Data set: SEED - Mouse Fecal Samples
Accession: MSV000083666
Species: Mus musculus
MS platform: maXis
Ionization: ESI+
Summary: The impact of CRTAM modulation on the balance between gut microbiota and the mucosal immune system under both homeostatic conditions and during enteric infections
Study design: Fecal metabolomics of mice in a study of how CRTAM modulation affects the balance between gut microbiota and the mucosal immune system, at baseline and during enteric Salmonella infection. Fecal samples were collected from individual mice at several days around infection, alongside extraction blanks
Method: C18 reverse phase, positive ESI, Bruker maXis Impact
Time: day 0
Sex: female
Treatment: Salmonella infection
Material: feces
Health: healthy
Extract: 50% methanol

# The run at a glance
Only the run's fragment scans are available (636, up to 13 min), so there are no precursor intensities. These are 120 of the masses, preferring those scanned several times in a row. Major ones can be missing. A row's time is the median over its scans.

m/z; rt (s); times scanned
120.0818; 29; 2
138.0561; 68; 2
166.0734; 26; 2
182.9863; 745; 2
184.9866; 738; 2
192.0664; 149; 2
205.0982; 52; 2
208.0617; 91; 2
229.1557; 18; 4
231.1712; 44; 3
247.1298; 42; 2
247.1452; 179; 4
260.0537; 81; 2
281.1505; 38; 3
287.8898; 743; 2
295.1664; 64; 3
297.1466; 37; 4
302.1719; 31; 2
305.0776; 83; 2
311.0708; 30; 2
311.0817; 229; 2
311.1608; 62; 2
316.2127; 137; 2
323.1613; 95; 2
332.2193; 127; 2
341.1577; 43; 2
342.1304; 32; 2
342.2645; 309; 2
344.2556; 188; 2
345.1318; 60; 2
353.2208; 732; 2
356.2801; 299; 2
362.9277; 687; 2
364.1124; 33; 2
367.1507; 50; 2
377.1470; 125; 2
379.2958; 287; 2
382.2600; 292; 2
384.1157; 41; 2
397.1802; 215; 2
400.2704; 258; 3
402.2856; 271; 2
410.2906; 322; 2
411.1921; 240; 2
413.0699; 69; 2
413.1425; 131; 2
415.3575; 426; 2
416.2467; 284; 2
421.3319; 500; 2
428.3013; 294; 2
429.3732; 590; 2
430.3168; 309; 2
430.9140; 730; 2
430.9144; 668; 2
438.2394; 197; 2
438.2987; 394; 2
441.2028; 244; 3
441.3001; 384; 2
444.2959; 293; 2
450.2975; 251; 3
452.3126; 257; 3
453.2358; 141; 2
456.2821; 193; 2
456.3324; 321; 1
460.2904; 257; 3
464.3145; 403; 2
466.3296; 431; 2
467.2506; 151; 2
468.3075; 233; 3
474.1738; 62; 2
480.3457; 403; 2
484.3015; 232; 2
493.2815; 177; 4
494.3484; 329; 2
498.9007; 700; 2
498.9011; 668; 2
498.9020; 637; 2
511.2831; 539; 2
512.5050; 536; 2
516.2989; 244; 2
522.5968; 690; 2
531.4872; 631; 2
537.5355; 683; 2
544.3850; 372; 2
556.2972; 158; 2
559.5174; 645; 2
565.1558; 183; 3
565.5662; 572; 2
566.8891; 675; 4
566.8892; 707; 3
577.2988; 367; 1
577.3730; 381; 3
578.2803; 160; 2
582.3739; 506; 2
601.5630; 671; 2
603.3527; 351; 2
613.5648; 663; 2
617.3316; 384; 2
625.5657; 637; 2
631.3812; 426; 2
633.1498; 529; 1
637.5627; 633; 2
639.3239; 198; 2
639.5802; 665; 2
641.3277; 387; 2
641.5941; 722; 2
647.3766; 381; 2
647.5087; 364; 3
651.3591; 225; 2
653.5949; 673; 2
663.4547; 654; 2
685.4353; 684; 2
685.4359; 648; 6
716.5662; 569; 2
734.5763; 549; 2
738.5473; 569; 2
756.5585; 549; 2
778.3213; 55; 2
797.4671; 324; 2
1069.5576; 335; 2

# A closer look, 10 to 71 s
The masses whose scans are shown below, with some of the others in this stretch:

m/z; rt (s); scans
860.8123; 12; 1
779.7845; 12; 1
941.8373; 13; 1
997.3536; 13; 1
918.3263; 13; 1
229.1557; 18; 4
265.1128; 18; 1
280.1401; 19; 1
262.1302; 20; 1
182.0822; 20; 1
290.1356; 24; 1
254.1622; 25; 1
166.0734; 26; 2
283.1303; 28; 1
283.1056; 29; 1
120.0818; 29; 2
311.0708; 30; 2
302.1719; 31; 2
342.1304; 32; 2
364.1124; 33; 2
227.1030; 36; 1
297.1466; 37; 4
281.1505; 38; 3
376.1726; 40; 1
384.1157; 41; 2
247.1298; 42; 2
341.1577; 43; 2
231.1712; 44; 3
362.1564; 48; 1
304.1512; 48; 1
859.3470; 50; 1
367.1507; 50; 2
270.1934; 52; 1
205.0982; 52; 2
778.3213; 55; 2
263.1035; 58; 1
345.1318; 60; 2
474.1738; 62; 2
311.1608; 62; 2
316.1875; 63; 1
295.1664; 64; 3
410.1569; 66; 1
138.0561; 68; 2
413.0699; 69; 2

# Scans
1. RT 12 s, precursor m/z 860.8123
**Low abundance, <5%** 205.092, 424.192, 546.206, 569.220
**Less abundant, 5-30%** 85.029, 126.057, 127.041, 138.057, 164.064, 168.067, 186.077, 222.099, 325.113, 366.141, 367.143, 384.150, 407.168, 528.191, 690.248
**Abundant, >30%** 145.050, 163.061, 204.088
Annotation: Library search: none. No confident formula. By mass alone: 138.057 C7H8NO2+, 126.057 C6H8NO2+, 85.029 C4H5O2+.

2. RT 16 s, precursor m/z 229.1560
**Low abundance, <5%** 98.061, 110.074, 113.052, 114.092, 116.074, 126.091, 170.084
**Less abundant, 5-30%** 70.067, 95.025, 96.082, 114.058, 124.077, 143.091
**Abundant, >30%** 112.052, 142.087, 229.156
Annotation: The ion is C11H21N2O3+. (p = 0.91).
Fragment ions:
- 229.156 C11H21N2O3+ precursor
- 142.087 C7H12NO2+ (C4H9NO lost)
- 124.077 C7H10NO+ (C4H11NO2 lost)
- 114.092 C6H12NO+ (C5H9NO2 lost)
- 96.082 C6H10N+ (C5H11NO3 lost)
- 95.025 C4H3N2O+
- 70.067 C4H8N+ (C7H13NO3 lost)
Chance of each structure:
- 0.43 Tmap, CC(C(=O)N1CCCC1C(=O)[O-])[N+](C)(C)C as [M]+
- 0.05 C[N+](C)(C)CCC(=O)N1CCCC1C(=O)O as [M]+ (in silico)
- 0.52 not listed

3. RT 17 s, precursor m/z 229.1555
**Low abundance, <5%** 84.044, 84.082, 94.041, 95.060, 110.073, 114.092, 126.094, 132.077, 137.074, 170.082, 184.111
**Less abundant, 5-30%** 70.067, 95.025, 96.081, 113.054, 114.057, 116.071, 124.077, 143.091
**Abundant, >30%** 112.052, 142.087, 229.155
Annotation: The ion is C11H21N2O3+. (p = 0.91).
Fragment ions:
- 229.155 C11H21N2O3+ precursor
- 170.082 C8H12NO3+ (C3H9N lost)
- 142.087 C7H12NO2+ (C4H9NO lost)
- 124.077 C7H10NO+ (C4H11NO2 lost)
- 116.071 C5H10NO2+ (C6H11NO lost)
- 96.081 C6H10N+ (C5H11NO3 lost)
- 95.025 C4H3N2O+
Chance of each structure:
- 0.43 Tmap, CC(C(=O)N1CCCC1C(=O)[O-])[N+](C)(C)C as [M]+
- 0.05 C[N+](C)(C)CCC(=O)N1CCCC1C(=O)O as [M]+ (in silico)
- 0.52 not listed

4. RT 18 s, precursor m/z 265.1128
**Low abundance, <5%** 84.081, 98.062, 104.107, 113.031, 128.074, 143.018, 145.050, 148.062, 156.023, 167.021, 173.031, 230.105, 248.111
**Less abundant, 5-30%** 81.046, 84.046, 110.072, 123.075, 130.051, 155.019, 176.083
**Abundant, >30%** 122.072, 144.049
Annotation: Ion formula probably C12H17N4OS+. (p = 0.80).
Fragment ions:
- 176.083 C9H10N3O+ (C3H7NS lost)
- 144.049 C6H10NOS+ (C6H7N3 lost)
- 122.072 C6H8N3+ (C6H9NOS lost)
- 110.072 C5H8N3+ (C7H9NOS lost)
- 98.062 C5H8NO+ (C7H9N3S lost)
- 84.081 C5H10N+ (C7H7N3OS lost)
- 84.046 C4H6NO+ (C8H11N3S lost)
- 81.046 C4H5N2+ (C8H12N2OS lost)

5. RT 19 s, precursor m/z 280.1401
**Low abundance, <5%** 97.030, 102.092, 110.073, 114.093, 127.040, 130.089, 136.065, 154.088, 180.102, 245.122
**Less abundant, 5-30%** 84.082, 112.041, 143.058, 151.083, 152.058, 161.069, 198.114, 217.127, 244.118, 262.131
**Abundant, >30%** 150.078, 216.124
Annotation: C11H22NO7+; most likely C11H21NO7 as [M+H]+. No structure assigned. (p = 0.94). Class: Carboxylic acids and derivatives.
Fragment ions:
- 262.131 C11H20NO6+ (H2O lost)
- 244.118 C11H18NO5+ (2 H2O lost)
- 216.124 C10H18NO4+ (CH2O2 + H2O lost)
- 198.114 C10H16NO3+
- 154.088 C8H12NO2+
- 150.078 C5H12NO4+ (C6H10O3 lost)
- 112.041 C5H6NO2+
- 97.030 C5H5O2+
- 84.082 C5H10N+ (C6H12O7 lost)
Chance of each structure for C11H21NO7 [M+H]+:
- 0.09 N-(1-Deoxy-1-fructosyl)valine, CC(C)C(NCC1(O)OC(CO)C(O)C1O)C(=O)O
- 0.08 CC(C)C(NCC(=O)C(O)C(O)C(O)CO)C(=O)O
- 0.07 CC(C)C(NC(C=O)C(O)C(O)C(O)CO)C(=O)O
- 0.06 N-(1-deoxy-fructopyranos-1-yl)-valine betaine, CC(C)C(NCC1(O)OCC(O)C(O)C1O)C(=O)O
- 0.70 not listed

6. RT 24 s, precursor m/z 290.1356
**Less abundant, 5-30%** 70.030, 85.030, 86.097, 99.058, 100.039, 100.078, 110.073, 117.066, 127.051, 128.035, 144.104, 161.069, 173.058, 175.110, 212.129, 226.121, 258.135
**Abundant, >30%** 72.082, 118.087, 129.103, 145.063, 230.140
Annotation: C11H20N3O6+; most likely C11H19N3O6 as [M+H]+. No structure assigned. (p = 0.97).
Fragment ions:
- 226.121 C10H16N3O3+ (CH2O2 + H2O lost)
- 175.110 C7H15N2O3+ (C4H5NO3 lost)
- 173.058 C6H9N2O4+ (C5H11NO2 lost)
- 145.063 C5H9N2O3+ (C6H11NO3 lost)
- 144.104 C7H14NO2+ (C4H6N2O4 lost)
- 129.103 C6H13N2O+ (C5H7NO5 lost)
- 128.035 C5H6NO3+ (C6H14N2O3 lost)
- 127.051 C5H7N2O2+ (C6H13NO4 lost)
- 118.087 C5H12NO2+ (C6H8N2O4 lost)
- 117.066 C4H9N2O2+ (C7H11NO4 lost)
- 100.039 C4H6NO2+ (C7H14N2O4 lost)
- 86.097 C5H12N+
- 85.030 C4H5O2+
- 72.082 C4H10N+
- 70.030 C3H4NO+
Chance of each structure for C11H19N3O6 [M+H]+:
- 0.10 Asp-Gly-Val, CC(C)C(NC(=O)CNC(=O)C(N)CC(=O)O)C(=O)O
- 0.07 CC(C)C(NC(=O)CNC(=O)CC(N)C(=O)O)C(=O)O (in silico)
- 0.83 not listed

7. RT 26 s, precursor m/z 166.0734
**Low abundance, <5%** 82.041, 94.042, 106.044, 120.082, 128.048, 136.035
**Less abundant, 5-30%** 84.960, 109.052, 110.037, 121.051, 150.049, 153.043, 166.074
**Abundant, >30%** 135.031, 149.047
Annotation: The ion is C6H8N5O+. (p = 1.00). Class: Imidazopyrimidines.
Fragment ions:
- 166.074 C6H8N5O+ precursor
- 149.047 C6H5N4O+ (NH3 lost)
- 135.031 C5H3N4O+ (CH5N lost)
- 121.051 C5H5N4+ (CH3NO lost)
- 110.037 C4H4N3O+ (C2H4N2 lost)
- 109.052 C4H5N4+ (C2H3NO lost)

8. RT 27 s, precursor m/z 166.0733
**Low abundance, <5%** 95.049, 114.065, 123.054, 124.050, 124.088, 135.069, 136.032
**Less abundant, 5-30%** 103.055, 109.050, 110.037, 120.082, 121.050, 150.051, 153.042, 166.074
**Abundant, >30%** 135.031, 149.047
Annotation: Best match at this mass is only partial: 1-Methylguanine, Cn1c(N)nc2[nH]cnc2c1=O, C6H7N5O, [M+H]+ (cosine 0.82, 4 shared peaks). No confident formula. Mass differences fit NH3 to 149.047, CH5N to 135.031. By mass alone: 120.082 C8H10N+.

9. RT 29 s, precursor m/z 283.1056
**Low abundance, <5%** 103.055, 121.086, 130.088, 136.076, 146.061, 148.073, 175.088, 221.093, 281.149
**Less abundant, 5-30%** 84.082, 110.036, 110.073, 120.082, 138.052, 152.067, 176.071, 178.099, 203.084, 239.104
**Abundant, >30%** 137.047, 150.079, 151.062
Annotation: C11H15N4O5+; most likely C11H14N4O5 as [M+H]+. No structure assigned. (p = 0.93).
Fragment ions:
- 178.099 C9H12N3O+ (C2H3NO4 lost)
- 151.062 C6H7N4O+ (C5H8O4 lost)
- 137.047 C5H5N4O+ (C6H10O4 lost)
- 120.082 C8H10N+ (C3H5N3O5 lost)
- 110.073 C5H8N3+ (C6H7NO5 lost)
- 110.036 C4H4N3O+ (C7H11NO4 lost)
- 103.055 C8H7+ (C3H8N4O5 lost)
- 84.082 C5H10N+ (C6H5N3O5 lost)
Chance of each structure for C11H14N4O5 [M+H]+:
- 0.06 1-Methylinosine, Cn1cnc2c(ncn2C2OC(CO)C(O)C2O)c1=O
- 0.05 6-O-methylinosine, COc1ncnc2c1ncn2C1OC(CO)C(O)C1O
- 0.89 not listed

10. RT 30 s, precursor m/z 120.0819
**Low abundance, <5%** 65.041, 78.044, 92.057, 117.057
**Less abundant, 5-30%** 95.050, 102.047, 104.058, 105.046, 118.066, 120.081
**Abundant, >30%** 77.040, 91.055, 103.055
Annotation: The ion is C8H10N+. (p = 1.00).
Fragment ions:
- 120.081 C8H10N+ precursor
- 103.055 C8H7+ (NH3 lost)
- 91.055 C7H7+ (CH3N lost)
- 77.040 C6H5+ (C2H5N lost)

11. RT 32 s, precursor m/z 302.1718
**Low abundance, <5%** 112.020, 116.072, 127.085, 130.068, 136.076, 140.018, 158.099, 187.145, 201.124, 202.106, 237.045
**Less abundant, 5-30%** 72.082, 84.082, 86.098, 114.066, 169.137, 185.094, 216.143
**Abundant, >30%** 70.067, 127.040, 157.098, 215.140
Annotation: C13H24N3O5+; most likely C13H23N3O5 as [M+H]+. No structure assigned. (p = 0.97).
Fragment ions:
- 215.140 C10H19N2O3+ (C3H5NO2 lost)
- 201.124 C9H17N2O3+ (C4H7NO2 lost)
- 187.145 C9H19N2O2+ (C4H5NO3 lost)
- 185.094 C8H13N2O3+ (C5H11NO2 lost)
- 157.098 C7H13N2O2+ (C6H11NO3 lost)
- 127.040 C6H7O3+ (C7H17N3O2 lost)
- 114.066 C4H8N3O+ (C9H16O4 lost)
- 86.098 C5H12N+
- 84.082 C5H10N+
- 72.082 C4H10N+
- 70.067 C4H8N+
Chance of each structure for C13H23N3O5 [M+H]+:
- 0.45 Ser-Pro-Val, CC(C)C(NC(=O)C1CCCN1C(=O)C(N)CO)C(=O)O
- 0.55 not listed

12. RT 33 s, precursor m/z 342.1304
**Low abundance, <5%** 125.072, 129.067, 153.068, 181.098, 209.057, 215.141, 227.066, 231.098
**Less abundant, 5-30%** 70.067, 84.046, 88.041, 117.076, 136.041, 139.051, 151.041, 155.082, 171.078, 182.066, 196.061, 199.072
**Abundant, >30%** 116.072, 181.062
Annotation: C14H20N3O7+; most likely C14H19N3O7 as [M+H]+. No structure assigned. (p = 0.91).
Fragment ions:
- 231.098 C9H15N2O5+ (C5H5NO2 lost)
- 227.066 C9H11N2O5+ (C5H9NO2 lost)
- 199.072 C8H11N2O4+ (C6H9NO3 lost)
- 196.061 C9H10NO4+ (C5H10N2O3 lost)
- 181.062 C8H9N2O3+ (C6H11NO4 lost)
- 171.078 C7H11N2O3+ (C7H9NO4 lost)
- 155.082 C7H11N2O2+ (C7H9NO5 lost)
- 153.068 C7H9N2O2+ (C7H11NO5 lost)
- 151.041 C8H7O3+ (C6H13N3O4 lost)
- 139.051 C6H7N2O2+
- 136.041 C7H6NO2+
- 116.072 C5H10NO2+
- 88.041 C3H6NO2+
- 84.046 C4H6NO+
- 70.067 C4H8N+
Chance of each structure:
- 0.15 O=C(O)CC(NC(=O)C1CCC(=O)N1)C(=O)N1CCCC1C(=O)O as [M+H]+ (in silico)
- 0.05 Glu-Asp-Pro, NC(CCC(=O)O)C(=O)NC(CC(=O)O)C(=O)N1CCCC1C(=O)O as [M+H-H2O]+
- 0.80 not listed

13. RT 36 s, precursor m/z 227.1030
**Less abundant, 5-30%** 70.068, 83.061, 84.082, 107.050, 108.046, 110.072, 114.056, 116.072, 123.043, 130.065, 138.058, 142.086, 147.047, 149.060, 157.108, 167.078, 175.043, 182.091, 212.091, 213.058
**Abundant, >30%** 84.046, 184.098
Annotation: C10H15N2O4+; most likely C10H14N2O4 as [M+H]+. No structure assigned. (p = 0.85). Class: Carboxylic acids and derivatives.
Fragment ions:
- 184.098 C9H14NO3+ (HNCO lost)
- 149.060 C9H9O2+ (CH6N2O2 lost)
- 142.086 C7H12NO2+ (C3H3NO2 lost)
- 130.065 C9H8N+
- 116.072 C5H10NO2+ (C5H5NO2 lost)
- 114.056 C5H8NO2+ (C5H7NO2 lost)
- 107.050 C7H7O+ (C3H8N2O3 lost)
- 84.082 C5H10N+ (C5H5NO4 lost)
- 84.046 C4H6NO+ (C6H9NO3 lost)
- 83.061 C4H7N2+ (C6H8O4 lost)

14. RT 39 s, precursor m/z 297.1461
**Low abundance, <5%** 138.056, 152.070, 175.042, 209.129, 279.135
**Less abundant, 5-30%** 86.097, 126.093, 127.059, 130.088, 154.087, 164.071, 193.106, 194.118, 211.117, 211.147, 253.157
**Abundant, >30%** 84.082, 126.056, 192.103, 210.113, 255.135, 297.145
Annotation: C14H21N2O5+; most likely C14H20N2O5 as [M+H]+. No structure assigned. (p = 0.95). Class: Carboxylic acids and derivatives.
Fragment ions:
- 297.145 C14H21N2O5+ precursor
- 279.135 C14H19N2O4+ (H2O lost)
- 255.135 C12H19N2O4+ (C2H2O lost)
- 253.157 C13H21N2O3+ (CO2 lost)
- 211.147 C11H19N2O2+ (C3H2O3 lost)
- 210.113 C11H16NO3+ (C3H5NO2 lost)
- 209.129 C11H17N2O2+ (C3H4O3 lost)
- 194.118 C11H16NO2+ (C3H5NO3 lost)
- 192.103 C11H14NO2+ (C3H7NO3 lost)
- 164.071 C9H10NO2+ (C5H11NO3 lost)
- 154.087 C8H12NO2+ (C6H9NO3 lost)
- 152.070 C8H10NO2+ (C6H11NO3 lost)
- 138.056 C7H8NO2+ (C7H13NO3 lost)
- 130.088 C6H12NO2+ (C8H9NO3 lost)
- 126.093 C7H12NO+ (C7H9NO4 lost)
- 126.056 C6H8NO2+ (C8H13NO3 lost)
- 86.097 C5H12N+
- 84.082 C5H10N+
Chance of each structure for C14H20N2O5 [M+H]+:
- 0.13 CC(=O)NC(CCCCn1cc(O)c(=O)cc1C)C(=O)O (in silico)
- 0.04 CC(=O)NC(CCCCn1ccc(=O)c(O)c1C)C(=O)O (in silico)
- 0.03 CC(=O)NC(CCCCn1c(C)cc(O)cc1=O)C(=O)O (in silico)
- 0.80 not listed

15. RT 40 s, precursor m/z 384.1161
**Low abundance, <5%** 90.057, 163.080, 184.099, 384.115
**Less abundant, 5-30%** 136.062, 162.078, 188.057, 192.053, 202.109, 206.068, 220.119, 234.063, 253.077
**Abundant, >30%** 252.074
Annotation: C14H17N5O8, seen as [M+H]+. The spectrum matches S-N6-succinyladenosine, O=C(O)CC(Nc1ncnc2c1ncn2C1OC(CO)C(O)C1O)C(=O)O (MSI level 2). No standard was run, so an isomer is possible. (Purine nucleosides).
Fragment ions:
- 384.115 C14H18N5O8+ precursor
- 192.053 C7H6N5O2+ (C7H12O6 lost)

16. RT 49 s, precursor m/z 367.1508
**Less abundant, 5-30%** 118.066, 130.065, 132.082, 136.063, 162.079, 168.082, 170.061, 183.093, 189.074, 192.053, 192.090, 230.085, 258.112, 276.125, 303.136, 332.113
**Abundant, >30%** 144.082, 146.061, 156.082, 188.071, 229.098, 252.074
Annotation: Formula C17H22N2O7, ion [M+H]+. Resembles 1-beta-D-Glucopyranosyl-L-tryptophan (NC(Cc1cn(C2OC(CO)C(O)C(O)C2O)c2ccccc12)C(=O)O) but not peak for peak; possibly an isomer. (Nucleosides, nucleotides, and analogues > Nucleoside and nucleotide analogues).
Fragment ions:
- 332.113 C17H18NO6+ (H2O + NH3 lost)
- 303.136 C16H19N2O4+ (CH2O2 + H2O lost)
- 276.125 C15H18NO4+ (C2H5NO3 lost)
- 258.112 C15H16NO3+ (C2H7NO4 lost)
- 229.098 C13H13N2O2+ (C4H10O5 lost)
- 188.071 C11H10NO2+ (C6H13NO5 lost)
- 183.093 C12H11N2+ (C5H12O7 lost)
- 170.061 C11H8NO+ (C6H15NO6 lost)
- 168.082 C12H10N+ (C5H13NO7 lost)
- 156.082 C11H10N+
- 146.061 C9H8NO+
- 144.082 C10H10N+
- 132.082 C9H10N+
- 130.065 C9H8N+
- 118.066 C8H8N+

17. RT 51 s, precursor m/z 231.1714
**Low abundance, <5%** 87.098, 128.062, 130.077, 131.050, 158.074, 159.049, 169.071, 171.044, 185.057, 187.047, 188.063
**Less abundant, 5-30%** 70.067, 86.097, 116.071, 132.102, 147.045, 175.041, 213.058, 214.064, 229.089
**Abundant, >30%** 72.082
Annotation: C11H23N2O3+; most likely C11H22N2O3 as [M+H]+. No structure assigned. (p = 0.98). Class: Carboxylic acids and derivatives.
Fragment ions:
- 132.102 C6H14NO2+ (C5H9NO lost)
- 116.071 C5H10NO2+ (C6H13NO lost)
- 86.097 C5H12N+ (C6H11NO3 lost)
- 72.082 C4H10N+ (C7H13NO3 lost)
- 70.067 C4H8N+ (C7H15NO3 lost)
Chance of each structure for C11H22N2O3 [M+H]+:
- 0.13 Valylleucine, CC(C)CC(NC(=O)C(N)C(C)C)C(=O)O
- 0.04 ValylIsoleucine, CCC(C)C(NC(=O)C(N)C(C)C)C(=O)O
- 0.83 not listed

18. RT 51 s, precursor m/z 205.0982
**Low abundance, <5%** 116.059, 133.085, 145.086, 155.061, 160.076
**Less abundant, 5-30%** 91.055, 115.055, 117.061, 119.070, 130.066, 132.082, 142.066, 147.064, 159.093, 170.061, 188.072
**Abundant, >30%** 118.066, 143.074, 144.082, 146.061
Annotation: Putatively Tryptophan (C11H12N2O2, [M+H]+): NC(Cc1c[nH]c2ccccc12)C(=O)O. Class: Indoles and derivatives.
Fragment ions:
- 188.072 C11H10NO2+ (NH3 lost)
- 170.061 C11H8NO+ (H2O + NH3 lost)
- 159.093 C10H11N2+ tryptophan immonium
- 146.061 C9H8NO+ (C2H5NO lost)
- 144.082 C10H10N+ (CH3NO2 lost)
- 142.066 C10H8N+ (CH5NO2 lost)
- 132.082 C9H10N+ (*Cc1c[nH]c2ccccc12)
- 130.066 C9H8N+ indolylmethyl (quinolinium)
- 118.066 C8H8N+ (*c1c[nH]c2ccccc12)
- 115.055 C9H7+ (C2H6N2O2 lost)
- 91.055 C7H7+ (C4H6N2O2 lost)

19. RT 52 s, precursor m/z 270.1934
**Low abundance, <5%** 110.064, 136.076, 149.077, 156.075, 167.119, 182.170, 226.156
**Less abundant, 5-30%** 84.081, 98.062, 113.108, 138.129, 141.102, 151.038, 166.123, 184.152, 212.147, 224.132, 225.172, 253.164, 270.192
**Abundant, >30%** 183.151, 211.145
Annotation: C12H24N5O2+; most likely C12H23N5O2 as [M+H]+. No structure assigned. (p = 0.95). Class: Carboxylic acids and derivatives.
Fragment ions:
- 270.192 C12H24N5O2+ precursor
- 226.156 C11H20N3O2+ (CH4N2 lost)
- 225.172 C11H21N4O+ (CH3NO lost)
- 211.145 C11H19N2O2+ (CH5N3 lost)
- 183.151 C10H19N2O+ (C2H5N3O lost)
- 167.119 C9H15N2O+ (C3H9N3O lost)
- 166.123 C10H16NO+ (C2H8N4O lost)
- 138.129 C9H16N+ (C3H8N4O2 lost)
- 136.076 C8H10NO+ (C4H14N4O lost)
- 113.108 C6H13N2+ (C6H11N3O2 lost)
- 98.062 C5H8NO+ (C7H16N4O lost)
- 84.081 C5H10N+ (C7H14N4O2 lost)
Chance of each structure for C12H23N5O2 [M+H]+:
- 0.44 cyclo(L-Leu-Arg), CC(C)CC1NC(=O)C(CCCNC(=N)N)NC1=O
- 0.07 CCC(C)C1NC(=O)C(CCCNC(=N)N)NC1=O (in silico)
- 0.49 not listed

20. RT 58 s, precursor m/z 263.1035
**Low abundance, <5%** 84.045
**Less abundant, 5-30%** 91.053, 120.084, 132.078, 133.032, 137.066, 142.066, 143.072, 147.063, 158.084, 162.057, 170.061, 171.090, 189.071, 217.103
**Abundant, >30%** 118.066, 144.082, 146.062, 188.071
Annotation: C13H14N2O4, [M+H]+: Konbamidin or an isomer (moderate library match). O=C(O)CNC(Cc1c[nH]c2ccccc12)C(=O)O. Class: Organoheterocyclic compounds / Indoles and derivatives.
Fragment ions:
- 188.071 C11H10NO2+ (C2H5NO2 lost)
- 170.061 C11H8NO+ (C2H7NO3 lost)
- 146.062 C9H8NO+ (C4H7NO3 lost)
- 144.082 C10H10N+ (C3H5NO4 lost)
- 118.066 C8H8N+ (C5H7NO4 lost)

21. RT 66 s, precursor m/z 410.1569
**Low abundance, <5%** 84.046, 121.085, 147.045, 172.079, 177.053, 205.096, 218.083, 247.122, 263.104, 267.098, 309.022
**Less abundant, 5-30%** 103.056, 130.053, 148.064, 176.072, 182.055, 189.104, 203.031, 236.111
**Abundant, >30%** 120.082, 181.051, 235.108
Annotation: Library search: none. Formula candidates: C18H24N3O8+ 0.24. By mass alone: 120.082 C8H10N+, 103.056 C8H7+. Possible markers: 120.082 (phenylalanine immonium).

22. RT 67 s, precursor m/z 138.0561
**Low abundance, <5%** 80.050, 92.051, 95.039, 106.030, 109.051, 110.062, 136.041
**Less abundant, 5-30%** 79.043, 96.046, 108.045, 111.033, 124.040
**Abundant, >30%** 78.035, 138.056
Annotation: Neutral formula C7H7NO2 ([M+H]+); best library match Methyl nicotinate, SMILES O=C(OC)c1cccnc1. Belongs to Organoheterocyclic compounds > Pyridines and derivatives.
Fragment ions:
- 138.056 C7H8NO2+ precursor
- 124.040 C6H6NO2+ (CH2 lost)
- 110.062 C6H8NO+ (CO lost)
- 108.045 C6H6NO+ (CH2O lost)
- 106.030 C6H4NO+ (CH4O lost)
- 92.051 C6H6N+ (CH2O2 lost)
- 80.050 C5H6N+ (*c1cccnc1)
- 78.035 C5H4N+ (*c1cccnc1)

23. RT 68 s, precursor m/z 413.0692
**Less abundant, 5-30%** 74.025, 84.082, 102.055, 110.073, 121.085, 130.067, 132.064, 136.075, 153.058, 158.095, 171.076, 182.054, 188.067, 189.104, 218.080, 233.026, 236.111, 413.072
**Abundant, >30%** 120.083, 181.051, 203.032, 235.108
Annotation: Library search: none. No confident formula. By mass alone: 130.067 C9H8N+, 120.083 C8H10N+, 102.055 C4H8NO2+, 84.082 C5H10N+, 74.025 C2H4NO2+. Possible markers: 120.083 (phenylalanine immonium).

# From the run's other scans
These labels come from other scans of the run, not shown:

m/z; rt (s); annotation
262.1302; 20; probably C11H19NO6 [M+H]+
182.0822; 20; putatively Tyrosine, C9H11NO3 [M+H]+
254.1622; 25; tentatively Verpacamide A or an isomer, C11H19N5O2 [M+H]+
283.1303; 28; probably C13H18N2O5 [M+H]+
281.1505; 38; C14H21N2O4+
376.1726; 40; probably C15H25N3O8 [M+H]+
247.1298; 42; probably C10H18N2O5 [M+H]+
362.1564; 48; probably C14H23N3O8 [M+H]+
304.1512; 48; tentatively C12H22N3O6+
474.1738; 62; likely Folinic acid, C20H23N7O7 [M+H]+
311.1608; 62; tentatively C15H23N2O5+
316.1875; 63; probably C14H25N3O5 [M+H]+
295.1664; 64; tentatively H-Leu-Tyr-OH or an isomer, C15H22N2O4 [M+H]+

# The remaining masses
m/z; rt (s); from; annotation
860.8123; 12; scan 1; unassigned
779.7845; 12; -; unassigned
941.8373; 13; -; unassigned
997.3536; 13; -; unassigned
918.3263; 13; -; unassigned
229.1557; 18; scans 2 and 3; C11H21N2O3+
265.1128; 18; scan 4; tentatively C12H17N4OS+
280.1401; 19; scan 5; probably C11H21NO7 [M+H]+
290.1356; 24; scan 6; probably C11H19N3O6 [M+H]+
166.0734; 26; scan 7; C6H8N5O+
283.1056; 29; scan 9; probably C11H14N4O5 [M+H]+
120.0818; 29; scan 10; C8H10N+
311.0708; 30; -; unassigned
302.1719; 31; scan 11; probably C13H23N3O5 [M+H]+
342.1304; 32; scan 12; probably C14H19N3O7 [M+H]+
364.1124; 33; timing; probably [M+Na]+ of the molecule that gives 342.1304 (C14H19N3O7)
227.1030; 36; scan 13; probably C10H14N2O4 [M+H]+
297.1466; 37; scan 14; probably C14H20N2O5 [M+H]+
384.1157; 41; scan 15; putatively S-N6-succinyladenosine, C14H17N5O8 [M+H]+
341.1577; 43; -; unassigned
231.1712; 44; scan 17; probably C11H22N2O3 [M+H]+
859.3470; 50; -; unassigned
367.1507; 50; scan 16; tentatively 1-beta-D-Glucopyranosyl-L-tryptophan or an isomer, C17H22N2O7 [M+H]+
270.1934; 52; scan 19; probably C12H23N5O2 [M+H]+
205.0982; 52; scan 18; putatively Tryptophan, C11H12N2O2 [M+H]+
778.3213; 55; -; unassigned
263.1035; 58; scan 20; tentatively Konbamidin or an isomer, C13H14N2O4 [M+H]+
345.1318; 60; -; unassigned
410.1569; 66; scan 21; unassigned
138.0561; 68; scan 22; putatively Methyl nicotinate, C7H7NO2 [M+H]+
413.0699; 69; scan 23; unassigned

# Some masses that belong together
- At 32 s, 2 masses probably come from one molecule, C14H19N3O7: 342.1304 [M+H]+ and 364.1124 [M+Na]+.